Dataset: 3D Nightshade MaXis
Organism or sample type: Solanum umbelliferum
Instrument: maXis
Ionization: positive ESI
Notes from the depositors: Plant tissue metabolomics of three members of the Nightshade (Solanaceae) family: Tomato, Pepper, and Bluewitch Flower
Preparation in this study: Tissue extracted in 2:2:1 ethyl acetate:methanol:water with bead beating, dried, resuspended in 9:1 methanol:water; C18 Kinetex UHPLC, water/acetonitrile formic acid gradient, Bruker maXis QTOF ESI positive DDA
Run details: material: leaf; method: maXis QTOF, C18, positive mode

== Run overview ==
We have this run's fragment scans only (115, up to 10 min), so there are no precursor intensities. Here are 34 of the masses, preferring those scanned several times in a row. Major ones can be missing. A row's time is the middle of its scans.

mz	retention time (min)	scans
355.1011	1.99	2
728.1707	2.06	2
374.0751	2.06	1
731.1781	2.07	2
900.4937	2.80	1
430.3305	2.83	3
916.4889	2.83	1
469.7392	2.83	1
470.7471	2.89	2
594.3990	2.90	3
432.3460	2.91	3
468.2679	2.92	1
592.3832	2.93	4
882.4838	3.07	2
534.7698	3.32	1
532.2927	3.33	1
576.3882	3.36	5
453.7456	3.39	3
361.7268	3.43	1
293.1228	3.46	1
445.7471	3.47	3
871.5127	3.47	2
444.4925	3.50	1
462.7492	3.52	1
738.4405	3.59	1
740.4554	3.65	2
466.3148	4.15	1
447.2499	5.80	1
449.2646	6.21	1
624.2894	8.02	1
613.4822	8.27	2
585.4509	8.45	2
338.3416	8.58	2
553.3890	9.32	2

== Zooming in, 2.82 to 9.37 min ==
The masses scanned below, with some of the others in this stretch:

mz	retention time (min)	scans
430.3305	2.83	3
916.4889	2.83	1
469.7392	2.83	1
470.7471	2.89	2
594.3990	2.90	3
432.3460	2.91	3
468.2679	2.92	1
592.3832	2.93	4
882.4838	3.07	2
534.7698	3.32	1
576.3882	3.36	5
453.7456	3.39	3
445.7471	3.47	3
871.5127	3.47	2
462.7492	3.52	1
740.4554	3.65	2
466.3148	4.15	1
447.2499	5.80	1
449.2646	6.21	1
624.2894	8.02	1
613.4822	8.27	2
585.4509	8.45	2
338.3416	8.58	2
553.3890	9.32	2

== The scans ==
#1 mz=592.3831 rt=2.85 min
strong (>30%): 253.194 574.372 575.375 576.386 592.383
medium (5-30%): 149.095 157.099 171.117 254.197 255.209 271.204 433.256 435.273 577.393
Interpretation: C33H54NO8+; most likely C33H53NO8 as [M+H]+. No structure assigned. Likely class: Steroids and steroid derivatives.
Peak formulas, by exact mass:
149.095 C10H13O+
171.117 C13H15+
255.209 C19H27+
271.204 C19H27O+
433.256 C25H37O6+
435.273 C25H39O6+
574.372 C33H52NO7+ (loss of H2O)
592.383 C33H54NO8+ precursor

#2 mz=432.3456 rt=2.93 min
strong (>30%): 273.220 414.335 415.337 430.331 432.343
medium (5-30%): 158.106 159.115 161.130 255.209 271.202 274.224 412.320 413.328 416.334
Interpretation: Ion formula C27H46NO3+; adduct and structure open.

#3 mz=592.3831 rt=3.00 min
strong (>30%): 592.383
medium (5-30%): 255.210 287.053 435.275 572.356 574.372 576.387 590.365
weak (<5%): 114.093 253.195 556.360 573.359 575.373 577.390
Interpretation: C33H54NO8+; most likely C33H53NO8 as [M+H]+. No structure assigned. Likely class: Steroids and steroid derivatives.
Peak formulas, by exact mass:
255.210 C19H27+
287.053 C15H11O6+
435.275 C25H39O6+
556.360 C33H50NO6+ (loss of 2 H2O)
574.372 C33H52NO7+ (loss of H2O)
592.383 C33H54NO8+ precursor

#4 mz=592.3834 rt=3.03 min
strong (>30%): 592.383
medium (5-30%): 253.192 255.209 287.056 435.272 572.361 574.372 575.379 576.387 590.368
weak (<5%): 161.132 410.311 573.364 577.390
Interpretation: C33H54NO8+; most likely C33H53NO8 as [M+H]+. No structure assigned. Likely class: Steroids and steroid derivatives.
Peak formulas, by exact mass:
161.132 C12H17+
255.209 C19H27+
287.056 C15H11O6+
410.311 C20H44NO7+
435.272 C25H39O6+
574.372 C33H52NO7+ (loss of H2O)
592.383 C33H54NO8+ precursor

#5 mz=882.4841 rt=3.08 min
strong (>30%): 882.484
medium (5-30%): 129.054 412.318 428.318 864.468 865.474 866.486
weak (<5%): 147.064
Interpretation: C45H72NO16+; most likely C45H71NO16 as [M+H]+. No structure assigned. Likely class: Steroids and steroid derivatives.
Peak formulas, by exact mass:
129.054 C6H9O3+
147.064 C6H11O4+
428.318 C27H42NO3+
864.468 C45H70NO15+ (loss of H2O)
882.484 C45H72NO16+ precursor

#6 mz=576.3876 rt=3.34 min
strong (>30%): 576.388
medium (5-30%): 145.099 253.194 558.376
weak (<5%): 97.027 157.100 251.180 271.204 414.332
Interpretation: C33H54NO7+; most likely C33H53NO7 as [M+H]+. No structure assigned. Likely class: Steroids and steroid derivatives.
Candidates for C33H53NO7 [M+H]+, with the chance of each:
3beta-{O-glucopyranosyloxy}-22alphaN-spirosol-5-ene, CC1CCC2(NC1)OC1CC3C4CC=C5CC(OC6OC(CO)C(O)C(O)C6O)CCC5(C)C4CCC3(C)C1C2C, p=0.45
CC1CCC2(NC1)OC1CC3C4CC=C5CC(OC6C(O)C(O)OC(CO)C6O)CCC5(C)C4CCC3(C)C1C2C (in silico), p=0.05
CC1CC(O)C2C(C)C3C(CC4C5CC=C6CC(OC7OC(CO)C(O)C(O)C7O)CCC6(C)C5CCC43C)N2C1, p=0.05
not listed, p=0.45
Peak formulas, by exact mass:
251.180 C19H23+
271.204 C19H27O+
558.376 C33H52NO6+ (loss of H2O)
576.388 C33H54NO7+ precursor

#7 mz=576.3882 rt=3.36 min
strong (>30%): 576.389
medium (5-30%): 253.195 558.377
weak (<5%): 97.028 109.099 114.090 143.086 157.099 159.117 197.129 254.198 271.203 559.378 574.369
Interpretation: Tentatively 3beta-{O-glucopyranosyloxy}-22alphaN-spirosol-5-ene, CC1CCC2(NC1)OC1CC3C4CC=C5CC(OC6OC(CO)C(O)C(O)C6O)CCC5(C)C4CCC3(C)C1C2C or a related isomer (C33H53NO7, [M+H]+). Likely class: Steroids and steroid derivatives.
Peak formulas, by exact mass:
97.028 C5H5O2+
114.090 C6H12NO+
143.086 C11H11+
159.117 C12H15+
271.203 C19H27O+
558.377 C33H52NO6+ (loss of H2O)
576.389 C33H54NO7+ precursor

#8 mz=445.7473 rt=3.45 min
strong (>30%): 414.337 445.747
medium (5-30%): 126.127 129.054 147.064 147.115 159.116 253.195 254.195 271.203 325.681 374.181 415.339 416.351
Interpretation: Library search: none. Formula: undetermined. Low-mass fragments fit 126.127 C8H16N+.

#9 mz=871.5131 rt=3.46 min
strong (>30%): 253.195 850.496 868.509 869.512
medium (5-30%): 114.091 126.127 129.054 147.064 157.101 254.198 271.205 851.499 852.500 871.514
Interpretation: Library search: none. Formula: undetermined. Low-mass fragments fit 126.127 C8H16N+.

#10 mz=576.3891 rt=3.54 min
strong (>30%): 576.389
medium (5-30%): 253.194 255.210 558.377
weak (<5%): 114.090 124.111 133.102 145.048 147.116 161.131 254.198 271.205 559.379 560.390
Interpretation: Ion formula probably C33H54NO7+.
Candidates for C33H53NO7 [M+H]+, with the chance of each:
3beta-{O-glucopyranosyloxy}-22alphaN-spirosol-5-ene, CC1CCC2(NC1)OC1CC3C4CC=C5CC(OC6OC(CO)C(O)C(O)C6O)CCC5(C)C4CCC3(C)C1C2C, p=0.50
not listed, p=0.50
Peak formulas, by exact mass:
114.090 C6H12NO+
124.111 C8H14N+
133.102 C10H13+
145.048 C6H9O4+
161.131 C12H17+
255.210 C19H27+
271.205 C19H27O+
558.377 C33H52NO6+ (loss of H2O)
576.389 C33H54NO7+ precursor

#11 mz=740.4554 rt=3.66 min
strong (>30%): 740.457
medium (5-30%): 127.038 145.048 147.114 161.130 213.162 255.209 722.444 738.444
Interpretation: C39H66NO12+; most likely C39H65NO12 as [M+H]+. No structure assigned.
Peak formulas, by exact mass:
127.038 C6H7O3+
213.162 C16H21+
255.209 C19H27+
722.444 C39H64NO11+ (loss of H2O)
740.457 C39H66NO12+ precursor

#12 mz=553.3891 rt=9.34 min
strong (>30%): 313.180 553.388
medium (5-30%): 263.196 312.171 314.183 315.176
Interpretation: C30H58NaO5S+; most likely C30H58O5S as [M+Na]+. No structure assigned.
Candidates for C30H58O5S [M+Na]+, with the chance of each:
Didodecyl 3,3'-sulphinylbispropionate, CCCCCCCCCCCCOC(=O)CC[S+]([O-])CCC(=O)OCCCCCCCCCCCC, p=0.37
not listed, p=0.63
Peak formulas, by exact mass:
263.196 C15H28NaO2+
313.180 C15H30NaO3S+
553.388 C30H58NaO5S+ precursor

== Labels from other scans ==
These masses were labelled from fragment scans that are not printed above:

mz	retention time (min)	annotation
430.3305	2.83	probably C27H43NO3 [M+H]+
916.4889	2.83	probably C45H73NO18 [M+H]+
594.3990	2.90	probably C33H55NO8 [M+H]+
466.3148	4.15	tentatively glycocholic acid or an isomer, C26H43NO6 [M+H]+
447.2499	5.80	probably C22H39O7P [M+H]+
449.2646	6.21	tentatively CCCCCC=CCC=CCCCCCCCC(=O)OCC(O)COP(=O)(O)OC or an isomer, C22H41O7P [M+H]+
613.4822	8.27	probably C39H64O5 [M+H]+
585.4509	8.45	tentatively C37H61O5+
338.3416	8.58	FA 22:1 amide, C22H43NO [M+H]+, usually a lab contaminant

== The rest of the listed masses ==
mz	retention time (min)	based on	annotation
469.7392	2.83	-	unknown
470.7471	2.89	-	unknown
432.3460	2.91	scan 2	probably C27H46NO3+
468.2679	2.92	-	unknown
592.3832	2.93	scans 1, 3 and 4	probably C33H53NO8 [M+H]+
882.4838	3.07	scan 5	probably C45H71NO16 [M+H]+
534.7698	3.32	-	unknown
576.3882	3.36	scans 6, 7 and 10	tentatively 3beta-{O-glucopyranosyloxy}-22alphaN-spirosol-5-ene or an isomer, C33H53NO7 [M+H]+
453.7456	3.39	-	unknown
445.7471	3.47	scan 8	unknown
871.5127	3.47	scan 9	unknown
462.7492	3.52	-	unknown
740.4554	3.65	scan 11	probably C39H65NO12 [M+H]+
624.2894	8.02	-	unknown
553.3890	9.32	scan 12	probably C30H58O5S [M+Na]+